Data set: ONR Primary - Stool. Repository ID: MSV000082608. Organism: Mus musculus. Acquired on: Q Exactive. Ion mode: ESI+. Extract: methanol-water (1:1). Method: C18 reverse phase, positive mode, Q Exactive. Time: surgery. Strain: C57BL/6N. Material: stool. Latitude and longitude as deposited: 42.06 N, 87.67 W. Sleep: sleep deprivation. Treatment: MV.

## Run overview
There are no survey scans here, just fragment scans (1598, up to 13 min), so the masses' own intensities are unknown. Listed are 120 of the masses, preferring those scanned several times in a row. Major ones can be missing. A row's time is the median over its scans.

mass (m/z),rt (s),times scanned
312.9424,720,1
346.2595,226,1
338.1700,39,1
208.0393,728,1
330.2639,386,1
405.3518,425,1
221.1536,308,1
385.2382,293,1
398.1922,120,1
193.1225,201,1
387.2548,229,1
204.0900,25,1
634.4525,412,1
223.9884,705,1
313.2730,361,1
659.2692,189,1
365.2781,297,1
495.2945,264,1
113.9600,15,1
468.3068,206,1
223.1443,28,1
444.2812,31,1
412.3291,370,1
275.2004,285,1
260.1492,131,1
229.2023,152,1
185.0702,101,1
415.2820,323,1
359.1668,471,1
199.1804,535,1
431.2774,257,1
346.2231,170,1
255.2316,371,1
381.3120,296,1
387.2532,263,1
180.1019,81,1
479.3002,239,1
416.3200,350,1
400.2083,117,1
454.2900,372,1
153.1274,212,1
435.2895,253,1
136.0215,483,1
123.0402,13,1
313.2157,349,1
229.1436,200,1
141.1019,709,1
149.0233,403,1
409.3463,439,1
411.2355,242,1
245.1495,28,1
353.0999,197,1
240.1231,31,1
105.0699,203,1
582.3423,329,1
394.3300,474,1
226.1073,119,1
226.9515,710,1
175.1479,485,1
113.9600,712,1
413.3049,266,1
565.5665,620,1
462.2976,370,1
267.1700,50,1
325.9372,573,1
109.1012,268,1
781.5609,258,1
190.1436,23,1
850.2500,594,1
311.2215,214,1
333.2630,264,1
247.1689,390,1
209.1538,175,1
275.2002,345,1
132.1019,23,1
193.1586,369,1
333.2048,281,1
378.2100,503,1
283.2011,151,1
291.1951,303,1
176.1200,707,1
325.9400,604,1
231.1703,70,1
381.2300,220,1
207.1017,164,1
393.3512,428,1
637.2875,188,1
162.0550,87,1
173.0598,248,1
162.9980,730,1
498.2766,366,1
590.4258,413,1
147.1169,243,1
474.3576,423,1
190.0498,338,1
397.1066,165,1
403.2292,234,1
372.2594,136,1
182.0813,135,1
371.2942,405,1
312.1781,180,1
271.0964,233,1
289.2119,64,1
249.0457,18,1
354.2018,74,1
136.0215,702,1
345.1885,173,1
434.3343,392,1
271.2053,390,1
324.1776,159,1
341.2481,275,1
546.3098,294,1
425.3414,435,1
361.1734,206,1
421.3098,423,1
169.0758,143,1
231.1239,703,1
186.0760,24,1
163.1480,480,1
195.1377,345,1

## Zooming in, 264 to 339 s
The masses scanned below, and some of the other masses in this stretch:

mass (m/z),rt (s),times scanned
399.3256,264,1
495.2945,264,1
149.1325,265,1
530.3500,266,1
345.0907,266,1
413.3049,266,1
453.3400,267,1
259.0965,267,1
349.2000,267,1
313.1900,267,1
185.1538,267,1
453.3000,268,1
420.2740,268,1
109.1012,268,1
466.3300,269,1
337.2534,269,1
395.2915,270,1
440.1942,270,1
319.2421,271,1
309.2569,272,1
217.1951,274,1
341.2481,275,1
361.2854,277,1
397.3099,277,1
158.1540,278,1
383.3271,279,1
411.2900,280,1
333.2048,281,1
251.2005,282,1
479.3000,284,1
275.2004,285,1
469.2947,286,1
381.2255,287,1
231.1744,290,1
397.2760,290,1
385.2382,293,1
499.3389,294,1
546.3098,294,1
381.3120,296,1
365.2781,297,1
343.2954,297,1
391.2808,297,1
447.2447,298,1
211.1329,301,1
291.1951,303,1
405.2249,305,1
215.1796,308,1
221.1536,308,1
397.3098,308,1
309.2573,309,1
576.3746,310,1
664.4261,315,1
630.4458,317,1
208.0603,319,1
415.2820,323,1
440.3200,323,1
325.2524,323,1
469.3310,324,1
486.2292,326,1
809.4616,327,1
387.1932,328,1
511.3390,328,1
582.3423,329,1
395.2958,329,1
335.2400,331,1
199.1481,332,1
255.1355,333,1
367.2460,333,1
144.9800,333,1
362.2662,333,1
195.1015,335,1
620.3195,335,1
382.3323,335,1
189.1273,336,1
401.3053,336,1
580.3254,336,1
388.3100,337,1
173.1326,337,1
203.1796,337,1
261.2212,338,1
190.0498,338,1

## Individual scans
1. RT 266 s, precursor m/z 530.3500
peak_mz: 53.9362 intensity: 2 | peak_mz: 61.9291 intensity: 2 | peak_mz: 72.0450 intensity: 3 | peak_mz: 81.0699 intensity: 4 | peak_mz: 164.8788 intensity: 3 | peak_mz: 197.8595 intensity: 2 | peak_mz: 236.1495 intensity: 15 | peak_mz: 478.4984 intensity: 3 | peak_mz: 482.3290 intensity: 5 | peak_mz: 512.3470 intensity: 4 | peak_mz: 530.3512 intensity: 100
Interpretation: Formula candidates: C28H52NO6S+, score 0.36. Low-mass fragments fit 81.0699 C6H9+, 72.0450 C3H6NO+.

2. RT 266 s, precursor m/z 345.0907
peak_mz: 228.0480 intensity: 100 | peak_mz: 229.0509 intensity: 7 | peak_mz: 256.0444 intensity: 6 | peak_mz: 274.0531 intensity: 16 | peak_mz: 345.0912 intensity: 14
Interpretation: C17H17N2O4S+; most likely C17H16N2O4S as [M+H]+. No structure assigned. This scan alone may not settle the call. Confidence 0.75.
Assigned peaks:
- 345.0912: C17H17N2O4S+ precursor
- 274.0531: C14H12NO3S+ (loss of C3H5NO)
- 228.0480: C13H10NOS+ (loss of C4H7NO3)

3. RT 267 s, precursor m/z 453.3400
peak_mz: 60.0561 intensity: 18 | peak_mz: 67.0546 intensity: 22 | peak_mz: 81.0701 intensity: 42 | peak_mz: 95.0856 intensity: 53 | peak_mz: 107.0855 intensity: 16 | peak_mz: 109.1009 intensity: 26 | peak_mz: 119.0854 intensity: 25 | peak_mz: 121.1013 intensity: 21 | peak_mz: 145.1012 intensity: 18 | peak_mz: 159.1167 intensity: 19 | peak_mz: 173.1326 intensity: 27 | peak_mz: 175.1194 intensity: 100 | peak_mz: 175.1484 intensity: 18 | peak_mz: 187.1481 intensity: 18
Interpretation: Low-mass fragments fit 173.1326 C13H17+, 159.1167 C12H15+, 145.1012 C11H13+, 121.1013 C9H13+, 119.0854 C9H11+, 109.1009 C8H13+, 107.0855 C8H11+, 95.0856 C7H11+, 81.0701 C6H9+, 67.0546 C5H7+.

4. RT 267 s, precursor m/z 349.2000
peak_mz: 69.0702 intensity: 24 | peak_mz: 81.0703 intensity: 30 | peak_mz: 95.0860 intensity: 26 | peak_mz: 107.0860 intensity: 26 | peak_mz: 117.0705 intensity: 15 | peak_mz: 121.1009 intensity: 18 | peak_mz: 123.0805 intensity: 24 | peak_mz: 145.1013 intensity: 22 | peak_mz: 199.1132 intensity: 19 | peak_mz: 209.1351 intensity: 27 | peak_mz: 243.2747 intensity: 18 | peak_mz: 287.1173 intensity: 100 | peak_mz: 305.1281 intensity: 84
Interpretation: Ion formula probably C20H29O5+. This scan alone may not settle the call. Much of the strong signal is not assigned to this ion.

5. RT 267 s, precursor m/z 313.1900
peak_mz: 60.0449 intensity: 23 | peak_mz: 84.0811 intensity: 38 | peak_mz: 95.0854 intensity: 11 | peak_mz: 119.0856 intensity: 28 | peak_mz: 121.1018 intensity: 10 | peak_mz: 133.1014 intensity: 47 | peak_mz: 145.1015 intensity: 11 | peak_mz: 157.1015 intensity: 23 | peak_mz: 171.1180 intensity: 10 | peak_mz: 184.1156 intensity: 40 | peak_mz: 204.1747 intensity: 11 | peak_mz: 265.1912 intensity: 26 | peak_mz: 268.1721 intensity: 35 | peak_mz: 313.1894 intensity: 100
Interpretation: Low-mass fragments fit 157.1015 C12H13+, 145.1015 C11H13+, 133.1014 C10H13+, 121.1018 C9H13+, 119.0856 C9H11+, 95.0854 C7H11+, 84.0811 C5H10N+, 60.0449 C2H6NO+.

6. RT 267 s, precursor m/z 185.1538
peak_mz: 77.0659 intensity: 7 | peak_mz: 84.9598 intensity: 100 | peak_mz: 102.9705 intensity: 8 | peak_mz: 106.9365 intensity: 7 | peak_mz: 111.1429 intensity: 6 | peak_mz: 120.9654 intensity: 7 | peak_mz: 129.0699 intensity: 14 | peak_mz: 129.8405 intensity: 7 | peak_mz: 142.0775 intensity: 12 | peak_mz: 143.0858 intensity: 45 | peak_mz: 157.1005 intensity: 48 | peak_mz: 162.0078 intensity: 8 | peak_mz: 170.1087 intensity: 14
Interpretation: C11H21O2+; most likely C11H20O2 as [M+H]+. No structure assigned.

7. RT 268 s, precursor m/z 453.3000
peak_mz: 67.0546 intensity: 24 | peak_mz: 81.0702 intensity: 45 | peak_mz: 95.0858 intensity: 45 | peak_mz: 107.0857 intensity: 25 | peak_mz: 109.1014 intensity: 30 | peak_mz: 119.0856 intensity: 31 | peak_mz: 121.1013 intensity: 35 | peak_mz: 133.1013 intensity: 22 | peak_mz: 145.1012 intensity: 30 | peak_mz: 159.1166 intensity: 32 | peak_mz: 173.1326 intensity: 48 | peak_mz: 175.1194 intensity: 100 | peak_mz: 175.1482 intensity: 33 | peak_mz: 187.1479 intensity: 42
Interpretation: Low-mass fragments fit 173.1326 C13H17+, 159.1166 C12H15+, 145.1012 C11H13+, 133.1013 C10H13+, 121.1013 C9H13+, 119.0856 C9H11+, 109.1014 C8H13+, 107.0857 C8H11+, 95.0858 C7H11+, 81.0702 C6H9+, 67.0546 C5H7+.

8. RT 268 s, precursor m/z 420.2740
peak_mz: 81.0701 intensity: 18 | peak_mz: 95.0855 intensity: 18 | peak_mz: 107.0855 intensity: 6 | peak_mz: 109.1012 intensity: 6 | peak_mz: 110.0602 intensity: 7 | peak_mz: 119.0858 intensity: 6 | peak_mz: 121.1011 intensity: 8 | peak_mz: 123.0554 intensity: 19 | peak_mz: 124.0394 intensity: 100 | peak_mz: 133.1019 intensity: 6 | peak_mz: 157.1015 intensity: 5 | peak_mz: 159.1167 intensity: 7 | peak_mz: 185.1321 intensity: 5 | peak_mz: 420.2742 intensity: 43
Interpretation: Formula candidates: C24H38NO5+, score 0.78. Assuming C24H38NO5+: peaks explained: 185.1321 C14H17+, 159.1167 C12H15+, 157.1015 C12H13+, 133.1019 C10H13+, 121.1011 C9H13+, 119.0858 C9H11+, 109.1012 C8H13+, 107.0855 C8H11+, 95.0855 C7H11+, 81.0701 C6H9+.

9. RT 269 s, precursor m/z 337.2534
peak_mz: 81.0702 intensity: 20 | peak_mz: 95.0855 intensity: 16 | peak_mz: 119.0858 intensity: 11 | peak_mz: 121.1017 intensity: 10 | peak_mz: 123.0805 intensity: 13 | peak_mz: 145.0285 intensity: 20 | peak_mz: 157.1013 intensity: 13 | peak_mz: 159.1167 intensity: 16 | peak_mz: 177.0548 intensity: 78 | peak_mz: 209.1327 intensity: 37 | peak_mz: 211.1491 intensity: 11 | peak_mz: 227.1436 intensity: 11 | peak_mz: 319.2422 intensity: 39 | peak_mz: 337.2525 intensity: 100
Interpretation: Ion formula C24H33O+; adduct and structure open. Possibly formed in the source. Confidence 0.94.
Assigned peaks:
- 337.2525: C24H33O+ precursor
- 319.2422: C24H31+ (loss of H2O)
- 227.1436: C16H19O+ (loss of C8H14)
- 211.1491: C16H19+ (loss of C8H14O)
- 209.1327: C16H17+ (loss of C8H16O)
- 159.1167: C12H15+ (loss of C12H18O)
- 157.1013: C12H13+ (loss of C12H20O)
- 123.0805: C8H11O+
- 121.1017: C9H13+
- 119.0858: C9H11+
- 95.0855: C7H11+
- 81.0702: C6H9+

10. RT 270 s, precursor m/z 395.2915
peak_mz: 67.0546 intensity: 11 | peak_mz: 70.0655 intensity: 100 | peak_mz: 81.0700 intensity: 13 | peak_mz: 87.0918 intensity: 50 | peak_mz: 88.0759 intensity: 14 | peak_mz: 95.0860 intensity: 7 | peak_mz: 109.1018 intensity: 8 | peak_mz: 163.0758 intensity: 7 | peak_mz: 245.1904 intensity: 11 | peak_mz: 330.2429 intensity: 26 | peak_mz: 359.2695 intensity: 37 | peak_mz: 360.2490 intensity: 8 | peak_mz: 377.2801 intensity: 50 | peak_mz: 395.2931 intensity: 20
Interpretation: C22H39N2O4+; most likely C22H38N2O4 as [M+H]+. No structure assigned. Confidence 0.84.
Assigned peaks:
- 395.2931: C22H39N2O4+ precursor
- 377.2801: C22H37N2O3+ (loss of H2O)
- 359.2695: C22H35N2O2+ (loss of 2 H2O)
- 330.2429: C21H32NO2+
- 245.1904: C17H25O+ (loss of C5H14N2O3)
- 163.0758: C10H11O2+
- 109.1018: C8H13+
- 95.0860: C7H11+
- 88.0759: C4H10NO+
- 87.0918: C4H11N2+
- 81.0700: C6H9+
- 70.0655: C4H8N+
- 67.0546: C5H7+

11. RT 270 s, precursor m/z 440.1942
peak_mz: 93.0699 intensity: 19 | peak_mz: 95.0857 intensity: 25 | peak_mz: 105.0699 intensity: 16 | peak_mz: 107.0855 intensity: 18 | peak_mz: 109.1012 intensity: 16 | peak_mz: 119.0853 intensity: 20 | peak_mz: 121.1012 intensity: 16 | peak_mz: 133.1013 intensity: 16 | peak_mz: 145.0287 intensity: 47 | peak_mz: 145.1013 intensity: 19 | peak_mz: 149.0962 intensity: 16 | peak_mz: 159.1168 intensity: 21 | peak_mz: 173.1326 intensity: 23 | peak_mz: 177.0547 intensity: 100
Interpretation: Formula candidates: C18H34NO9S+, score 0.49. Low-mass fragments fit 173.1326 C13H17+, 159.1168 C12H15+, 149.0962 C10H13O+, 145.1013 C11H13+, 133.1013 C10H13+, 121.1012 C9H13+, 119.0853 C9H11+, 109.1012 C8H13+, 107.0855 C8H11+, 105.0699 C8H9+, 95.0857 C7H11+, 93.0699 C7H9+.

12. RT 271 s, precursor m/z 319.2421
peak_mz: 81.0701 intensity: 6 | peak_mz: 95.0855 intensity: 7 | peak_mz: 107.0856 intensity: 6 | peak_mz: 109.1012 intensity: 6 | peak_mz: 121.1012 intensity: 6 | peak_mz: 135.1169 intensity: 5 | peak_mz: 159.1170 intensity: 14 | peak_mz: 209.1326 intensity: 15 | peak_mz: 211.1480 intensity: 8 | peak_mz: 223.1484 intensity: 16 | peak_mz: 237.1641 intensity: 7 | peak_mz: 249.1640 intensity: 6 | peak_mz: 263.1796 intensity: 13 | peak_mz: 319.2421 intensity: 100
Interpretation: Ion formula probably C24H31+. Confidence 0.77.
Assigned peaks:
- 319.2421: C24H31+ precursor
- 263.1796: C20H23+ (loss of C4H8)
- 249.1640: C19H21+ (loss of C5H10)
- 237.1641: C18H21+ (loss of C6H10)
- 223.1484: C17H19+ (loss of C7H12)
- 211.1480: C16H19+ (loss of C8H12)
- 209.1326: C16H17+ (loss of C8H14)
- 159.1170: C12H15+ (loss of C12H16)
- 135.1169: C10H15+ (loss of C14H16)
- 121.1012: C9H13+ (loss of C15H18)
- 109.1012: C8H13+
- 107.0856: C8H11+
- 95.0855: C7H11+
- 81.0701: C6H9+

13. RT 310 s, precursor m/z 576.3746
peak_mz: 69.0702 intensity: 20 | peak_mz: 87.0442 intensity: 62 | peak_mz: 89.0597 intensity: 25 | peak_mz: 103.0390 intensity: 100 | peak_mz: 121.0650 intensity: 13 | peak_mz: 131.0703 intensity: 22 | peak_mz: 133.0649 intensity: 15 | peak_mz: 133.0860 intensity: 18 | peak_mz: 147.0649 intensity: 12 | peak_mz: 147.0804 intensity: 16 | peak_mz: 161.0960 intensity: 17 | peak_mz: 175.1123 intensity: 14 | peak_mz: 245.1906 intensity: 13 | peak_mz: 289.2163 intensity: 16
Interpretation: C29H54NO10+; most likely C29H50O10 as [M+NH4]+. No structure assigned. Confidence 0.93.
Assigned peaks:
- 289.2163: C19H29O2+
- 245.1906: C17H25O+
- 175.1123: C12H15O+
- 161.0960: C11H13O+
- 147.0804: C10H11O+
- 147.0649: C6H11O4+
- 133.0860: C6H13O3+
- 133.0649: C9H9O+
- 131.0703: C6H11O3+
- 121.0650: C8H9O+
- 103.0390: C4H7O3+
- 89.0597: C4H9O2+
- 87.0442: C4H7O2+
- 69.0702: C5H9+

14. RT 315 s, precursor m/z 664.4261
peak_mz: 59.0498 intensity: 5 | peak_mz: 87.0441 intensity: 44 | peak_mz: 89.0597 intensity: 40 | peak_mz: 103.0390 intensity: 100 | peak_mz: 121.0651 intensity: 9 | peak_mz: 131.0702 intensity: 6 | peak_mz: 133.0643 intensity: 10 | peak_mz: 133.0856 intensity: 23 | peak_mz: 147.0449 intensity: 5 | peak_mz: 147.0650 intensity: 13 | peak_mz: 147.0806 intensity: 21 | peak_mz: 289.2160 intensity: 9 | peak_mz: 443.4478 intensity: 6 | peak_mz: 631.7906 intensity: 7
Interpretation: C33H62NO12+; most likely C33H58O12 as [M+NH4]+. No structure assigned. Confidence 0.91. Likely class: Benzene and substituted derivatives.
Assigned peaks:
- 443.4478: C28H59O3+
- 289.2160: C19H29O2+
- 147.0806: C10H11O+
- 147.0650: C6H11O4+
- 147.0449: C9H7O2+
- 133.0856: C6H13O3+
- 133.0643: C9H9O+
- 131.0702: C6H11O3+
- 121.0651: C8H9O+
- 103.0390: C4H7O3+
- 89.0597: C4H9O2+
- 87.0441: C4H7O2+
- 59.0498: C3H7O+

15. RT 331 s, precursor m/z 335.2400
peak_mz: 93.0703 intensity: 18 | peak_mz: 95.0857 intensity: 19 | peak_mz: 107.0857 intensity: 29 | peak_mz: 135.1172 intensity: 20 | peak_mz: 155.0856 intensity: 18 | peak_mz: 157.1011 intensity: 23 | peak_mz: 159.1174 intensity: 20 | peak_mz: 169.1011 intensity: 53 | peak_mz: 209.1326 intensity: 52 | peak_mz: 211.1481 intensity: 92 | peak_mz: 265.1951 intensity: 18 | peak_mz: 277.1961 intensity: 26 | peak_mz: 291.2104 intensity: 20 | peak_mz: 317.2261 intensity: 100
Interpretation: Low-mass fragments fit 159.1174 C12H15+, 135.1172 C10H15+, 107.0857 C8H11+, 95.0857 C7H11+, 93.0703 C7H9+.

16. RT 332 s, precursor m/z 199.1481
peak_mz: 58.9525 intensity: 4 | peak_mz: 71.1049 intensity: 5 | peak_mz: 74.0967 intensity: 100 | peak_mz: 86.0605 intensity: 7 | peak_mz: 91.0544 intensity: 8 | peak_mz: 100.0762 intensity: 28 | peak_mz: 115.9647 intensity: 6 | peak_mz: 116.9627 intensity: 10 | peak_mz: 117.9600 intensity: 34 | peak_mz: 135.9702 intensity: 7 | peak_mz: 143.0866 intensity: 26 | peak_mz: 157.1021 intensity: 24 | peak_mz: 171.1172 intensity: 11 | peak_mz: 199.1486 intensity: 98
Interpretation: Ion formula C15H19+; adduct and structure open. This scan alone may not settle the call.

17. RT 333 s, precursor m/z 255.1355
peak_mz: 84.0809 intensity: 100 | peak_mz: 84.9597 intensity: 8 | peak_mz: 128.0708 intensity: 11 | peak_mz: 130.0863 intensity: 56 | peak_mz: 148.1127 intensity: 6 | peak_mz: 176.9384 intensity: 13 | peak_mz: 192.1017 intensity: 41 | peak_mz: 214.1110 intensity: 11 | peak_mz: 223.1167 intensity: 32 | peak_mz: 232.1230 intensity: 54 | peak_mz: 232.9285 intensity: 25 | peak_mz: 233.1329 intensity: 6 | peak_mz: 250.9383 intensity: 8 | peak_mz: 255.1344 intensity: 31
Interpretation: Low-mass fragments fit 148.1127 C10H14N+, 130.0863 C6H12NO2+, 128.0708 C6H10NO2+, 84.0809 C5H10N+.

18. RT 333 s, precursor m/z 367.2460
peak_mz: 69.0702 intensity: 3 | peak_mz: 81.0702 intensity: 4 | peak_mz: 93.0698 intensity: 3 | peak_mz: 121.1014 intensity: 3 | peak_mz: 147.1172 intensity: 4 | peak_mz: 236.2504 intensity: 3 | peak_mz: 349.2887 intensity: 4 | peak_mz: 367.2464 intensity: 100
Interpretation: Ion formula probably C19H36NaO5+. Confidence 0.37.
Assigned peaks:
- 367.2464: C19H36NaO5+ precursor
- 147.1172: C11H15+
- 121.1014: C9H13+
- 93.0698: C7H9+
- 81.0702: C6H9+
- 69.0702: C5H9+

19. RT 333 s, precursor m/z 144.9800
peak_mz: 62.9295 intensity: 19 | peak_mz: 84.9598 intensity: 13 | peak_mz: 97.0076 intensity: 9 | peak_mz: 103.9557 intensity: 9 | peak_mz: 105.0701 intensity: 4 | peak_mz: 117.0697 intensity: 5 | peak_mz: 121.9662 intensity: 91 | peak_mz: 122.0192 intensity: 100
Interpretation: Reads as inorganic or metal-containing ion. Confidence 0.80.

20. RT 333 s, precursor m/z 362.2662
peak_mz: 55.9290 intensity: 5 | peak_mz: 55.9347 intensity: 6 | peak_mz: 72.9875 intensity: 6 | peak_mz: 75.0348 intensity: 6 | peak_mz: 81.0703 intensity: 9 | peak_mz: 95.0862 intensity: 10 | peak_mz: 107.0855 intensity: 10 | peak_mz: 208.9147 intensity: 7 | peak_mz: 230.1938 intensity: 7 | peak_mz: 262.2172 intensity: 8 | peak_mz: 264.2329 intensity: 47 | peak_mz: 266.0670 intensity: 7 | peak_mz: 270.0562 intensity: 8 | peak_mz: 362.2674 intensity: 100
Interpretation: Ion formula probably C20H37NNaO3+. This scan alone may not settle the call. Confidence 0.69.
Assigned peaks:
- 362.2674: C20H37NNaO3+ precursor
- 264.2329: C17H30NO+ (loss of C3H7NaO2)
- 262.2172: C17H28NO+
- 107.0855: C8H11+
- 95.0862: C7H11+
- 81.0703: C6H9+

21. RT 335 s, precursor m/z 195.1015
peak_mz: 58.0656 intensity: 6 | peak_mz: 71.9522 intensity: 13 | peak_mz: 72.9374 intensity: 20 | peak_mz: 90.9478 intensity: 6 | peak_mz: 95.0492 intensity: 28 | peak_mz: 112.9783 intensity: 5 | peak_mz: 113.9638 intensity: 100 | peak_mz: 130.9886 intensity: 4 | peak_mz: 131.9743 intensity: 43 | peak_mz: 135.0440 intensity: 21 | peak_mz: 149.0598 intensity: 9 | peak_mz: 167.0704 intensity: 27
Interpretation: C11H15O3+; most likely C11H14O3 as [M+H]+. No structure assigned. Much of the strong signal is not assigned to this ion.

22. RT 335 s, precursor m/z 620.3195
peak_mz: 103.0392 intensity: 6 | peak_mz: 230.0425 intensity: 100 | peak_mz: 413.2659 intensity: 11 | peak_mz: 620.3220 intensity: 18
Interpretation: Ion formula probably C29H51NO11P+. Another ion of the same compound would help confirm this. Confidence 0.73.
Assigned peaks:
- 620.3220: C29H51NO11P+ precursor
- 413.2659: C19H42O7P+
- 230.0425: C5H13NO7P+
- 103.0392: C4H7O3+

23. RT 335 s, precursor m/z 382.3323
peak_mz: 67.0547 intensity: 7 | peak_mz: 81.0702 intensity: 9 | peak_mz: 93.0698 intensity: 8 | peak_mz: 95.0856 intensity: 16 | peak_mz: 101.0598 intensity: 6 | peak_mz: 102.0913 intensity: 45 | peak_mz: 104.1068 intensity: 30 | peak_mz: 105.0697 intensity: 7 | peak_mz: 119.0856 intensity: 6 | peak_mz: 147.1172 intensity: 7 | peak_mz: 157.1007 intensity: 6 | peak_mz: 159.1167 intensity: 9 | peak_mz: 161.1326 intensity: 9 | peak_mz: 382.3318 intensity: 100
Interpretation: Ion formula C23H44NO3+; adduct and structure open. This scan alone may not settle the call. Confidence 0.90.
Assigned peaks:
- 382.3318: C23H44NO3+ precursor
- 161.1326: C12H17+
- 159.1167: C12H15+
- 157.1007: C12H13+
- 147.1172: C11H15+
- 119.0856: C9H11+
- 105.0697: C8H9+
- 104.1068: C5H14NO+
- 102.0913: C5H12NO+
- 101.0598: C5H9O2+
- 95.0856: C7H11+
- 93.0698: C7H9+
- 81.0702: C6H9+
- 67.0547: C5H7+

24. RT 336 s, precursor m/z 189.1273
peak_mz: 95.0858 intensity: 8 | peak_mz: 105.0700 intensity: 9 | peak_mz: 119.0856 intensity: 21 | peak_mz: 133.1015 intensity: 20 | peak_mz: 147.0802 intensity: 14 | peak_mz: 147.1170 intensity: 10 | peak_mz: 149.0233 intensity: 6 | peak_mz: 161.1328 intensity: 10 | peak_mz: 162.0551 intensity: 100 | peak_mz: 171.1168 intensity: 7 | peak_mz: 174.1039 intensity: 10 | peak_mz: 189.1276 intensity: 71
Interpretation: Ion formula C13H17O+; adduct and structure open.

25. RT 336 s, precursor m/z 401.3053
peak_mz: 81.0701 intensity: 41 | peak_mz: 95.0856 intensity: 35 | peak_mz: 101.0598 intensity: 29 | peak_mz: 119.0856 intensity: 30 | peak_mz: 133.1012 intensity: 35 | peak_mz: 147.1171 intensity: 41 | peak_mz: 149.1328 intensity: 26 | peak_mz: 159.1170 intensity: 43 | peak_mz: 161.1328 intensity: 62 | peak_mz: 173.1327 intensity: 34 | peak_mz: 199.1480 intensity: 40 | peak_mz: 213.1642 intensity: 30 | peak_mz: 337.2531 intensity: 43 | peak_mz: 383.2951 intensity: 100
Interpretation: [M+H-2H2O]+ of C26H44O5; best candidate, uncertain: CCOC(=O)CCC(C)C1CCC2C3C(O)C(O)C4CC(O)CCC4(C)C3CCC12C. Confidence 0.56. Likely class: Steroids and steroid derivatives.
Assigned peaks:
- 383.2951: C26H39O2+ (loss of H2O)
- 337.2531: C24H33O+
- 213.1642: C16H21+ (loss of C10H20O3)
- 199.1480: C15H19+
- 173.1327: C13H17+
- 161.1328: C12H17+
- 159.1170: C12H15+
- 149.1328: C11H17+
- 147.1171: C11H15+
- 133.1012: C10H13+
- 119.0856: C9H11+
- 101.0598: C5H9O2+
- 95.0856: C7H11+
- 81.0701: C6H9+
Chance of each structure:
- CCOC(=O)CCC(C)C1CCC2C3C(O)C(O)C4CC(O)CCC4(C)C3CCC12C as [M+H-2H2O]+, p=56%
- CCOC(=O)CCC(C)C1CCC2C3C=CC4=CC(O)CCC4(C)C3CCC12C as [M+H]+, p=4%
- not listed, p=40%

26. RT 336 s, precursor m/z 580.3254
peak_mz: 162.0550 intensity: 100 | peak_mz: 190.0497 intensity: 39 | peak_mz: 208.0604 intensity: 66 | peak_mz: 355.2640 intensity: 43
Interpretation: Formula candidates: C27H51NO10P+, score 0.36; C34H46NO7+, score 0.22.

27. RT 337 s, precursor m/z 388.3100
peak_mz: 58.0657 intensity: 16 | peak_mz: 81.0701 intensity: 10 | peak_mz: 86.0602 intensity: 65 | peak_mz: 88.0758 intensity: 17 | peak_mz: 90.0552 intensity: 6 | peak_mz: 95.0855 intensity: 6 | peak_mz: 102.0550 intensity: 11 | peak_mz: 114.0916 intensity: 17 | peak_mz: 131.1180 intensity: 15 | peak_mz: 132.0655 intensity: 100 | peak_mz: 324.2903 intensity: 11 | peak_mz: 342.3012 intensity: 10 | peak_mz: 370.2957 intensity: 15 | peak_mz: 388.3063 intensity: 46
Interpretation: Low-mass fragments fit 132.0655 C5H10NO3+, 131.1180 C6H15N2O+, 114.0916 C6H12NO+, 102.0550 C4H8NO2+, 95.0855 C7H11+, 90.0552 C3H8NO2+, 88.0758 C4H10NO+, 86.0602 C4H8NO+, 81.0701 C6H9+, 58.0657 C3H8N+.

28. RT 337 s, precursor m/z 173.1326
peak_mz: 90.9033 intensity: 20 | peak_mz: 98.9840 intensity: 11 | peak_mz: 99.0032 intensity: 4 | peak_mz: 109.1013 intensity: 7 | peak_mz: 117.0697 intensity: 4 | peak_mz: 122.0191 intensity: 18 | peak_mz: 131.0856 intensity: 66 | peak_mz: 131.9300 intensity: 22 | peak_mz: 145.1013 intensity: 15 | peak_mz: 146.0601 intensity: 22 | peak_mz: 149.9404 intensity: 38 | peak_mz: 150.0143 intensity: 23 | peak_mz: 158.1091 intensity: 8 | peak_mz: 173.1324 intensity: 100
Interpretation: Ion formula probably C13H17+.

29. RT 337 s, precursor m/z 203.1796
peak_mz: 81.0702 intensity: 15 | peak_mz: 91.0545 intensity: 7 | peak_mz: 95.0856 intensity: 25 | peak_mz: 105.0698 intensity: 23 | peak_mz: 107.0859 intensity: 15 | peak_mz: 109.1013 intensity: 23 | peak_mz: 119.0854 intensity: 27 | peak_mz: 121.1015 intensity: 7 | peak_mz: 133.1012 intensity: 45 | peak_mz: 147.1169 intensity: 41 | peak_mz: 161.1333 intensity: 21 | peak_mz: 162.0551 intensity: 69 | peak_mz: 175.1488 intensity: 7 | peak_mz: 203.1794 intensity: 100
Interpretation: Ion formula C15H23+; adduct and structure open. Confidence 1.00.
Assigned peaks:
- 203.1794: C15H23+ precursor
- 175.1488: C13H19+ (loss of C2H4)
- 161.1333: C12H17+ (loss of C3H6)
- 147.1169: C11H15+ (loss of C4H8)
- 133.1012: C10H13+ (loss of C5H10)
- 121.1015: C9H13+ (loss of C6H10)
- 119.0854: C9H11+ (loss of C6H12)
- 109.1013: C8H13+ (loss of C7H10)
- 107.0859: C8H11+ (loss of C7H12)
- 105.0698: C8H9+ (loss of C7H14)
- 95.0856: C7H11+ (loss of C8H12)
- 91.0545: C7H7+ (loss of C8H16)
- 81.0702: C6H9+ (loss of C9H14)

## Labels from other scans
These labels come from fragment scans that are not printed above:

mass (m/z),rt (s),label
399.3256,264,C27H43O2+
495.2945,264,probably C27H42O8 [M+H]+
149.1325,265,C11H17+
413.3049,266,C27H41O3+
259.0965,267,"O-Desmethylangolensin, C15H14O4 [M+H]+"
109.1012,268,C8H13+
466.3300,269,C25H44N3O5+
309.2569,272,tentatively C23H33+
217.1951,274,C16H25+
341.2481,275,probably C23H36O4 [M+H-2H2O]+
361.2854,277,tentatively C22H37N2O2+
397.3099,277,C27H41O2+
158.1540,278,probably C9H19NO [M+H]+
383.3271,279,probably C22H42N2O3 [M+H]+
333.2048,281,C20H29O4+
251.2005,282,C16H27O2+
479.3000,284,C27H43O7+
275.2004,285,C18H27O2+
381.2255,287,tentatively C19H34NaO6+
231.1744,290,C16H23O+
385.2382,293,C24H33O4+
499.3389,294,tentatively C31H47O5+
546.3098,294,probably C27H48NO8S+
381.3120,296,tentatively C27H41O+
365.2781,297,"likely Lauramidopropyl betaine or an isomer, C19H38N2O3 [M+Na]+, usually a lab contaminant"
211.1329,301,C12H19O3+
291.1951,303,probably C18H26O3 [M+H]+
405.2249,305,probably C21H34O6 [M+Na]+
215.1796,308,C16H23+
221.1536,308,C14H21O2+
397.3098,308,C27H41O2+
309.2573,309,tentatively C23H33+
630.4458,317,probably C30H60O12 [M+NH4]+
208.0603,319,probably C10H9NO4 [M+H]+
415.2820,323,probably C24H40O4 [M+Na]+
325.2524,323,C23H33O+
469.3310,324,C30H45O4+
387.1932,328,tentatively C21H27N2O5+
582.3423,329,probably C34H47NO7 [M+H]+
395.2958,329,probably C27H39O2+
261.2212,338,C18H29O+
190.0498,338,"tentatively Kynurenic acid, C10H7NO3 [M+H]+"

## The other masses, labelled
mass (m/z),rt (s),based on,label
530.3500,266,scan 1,unknown
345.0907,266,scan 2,probably C17H16N2O4S [M+H]+
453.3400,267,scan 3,unknown
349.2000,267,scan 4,tentatively C20H29O5+ (the spectrum may be mixed)
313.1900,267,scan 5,unknown
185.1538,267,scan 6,probably C11H20O2 [M+H]+
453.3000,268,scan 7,unknown
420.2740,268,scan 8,unknown
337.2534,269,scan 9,probably C24H33O+
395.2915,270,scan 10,probably C22H38N2O4 [M+H]+
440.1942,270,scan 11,unknown
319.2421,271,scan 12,tentatively C24H31+
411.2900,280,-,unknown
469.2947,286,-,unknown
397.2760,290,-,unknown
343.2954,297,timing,"probably [M+H]+ of the molecule that gives 365.2781 (likely Lauramidopropyl betaine or an isomer), usually a lab contaminant"
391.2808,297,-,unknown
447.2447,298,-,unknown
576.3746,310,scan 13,probably C29H50O10 [M+NH4]+
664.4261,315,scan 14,probably C33H58O12 [M+NH4]+
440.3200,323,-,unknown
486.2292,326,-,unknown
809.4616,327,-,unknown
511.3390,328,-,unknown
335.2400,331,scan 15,unknown
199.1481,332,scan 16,probably C15H19+
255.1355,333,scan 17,unknown
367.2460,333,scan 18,tentatively C19H36NaO5+
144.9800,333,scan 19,probably an inorganic or metal-containing ion
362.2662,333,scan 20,tentatively C20H37NNaO3+
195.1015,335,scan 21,probably C11H14O3 [M+H]+ (the spectrum may be mixed)
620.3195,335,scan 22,tentatively C29H51NO11P+
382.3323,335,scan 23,probably C23H44NO3+
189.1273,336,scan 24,probably C13H17O+
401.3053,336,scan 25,"tentatively CCOC(=O)CCC(C)C1CCC2C3C(O)C(O)C4CC(O)CCC4(C)C3CCC12C, C26H44O5 [M+H-2H2O]+"
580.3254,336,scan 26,unknown
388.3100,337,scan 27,unknown
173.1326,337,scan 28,tentatively C13H17+
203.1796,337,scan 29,C15H23+

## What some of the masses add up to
- At 297 s, 2 masses probably come from one molecule, likely Lauramidopropyl betaine or an isomer (C19H38N2O3), usually a lab contaminant: 365.2781 [M+Na]+ and 343.2954 [M+H]+.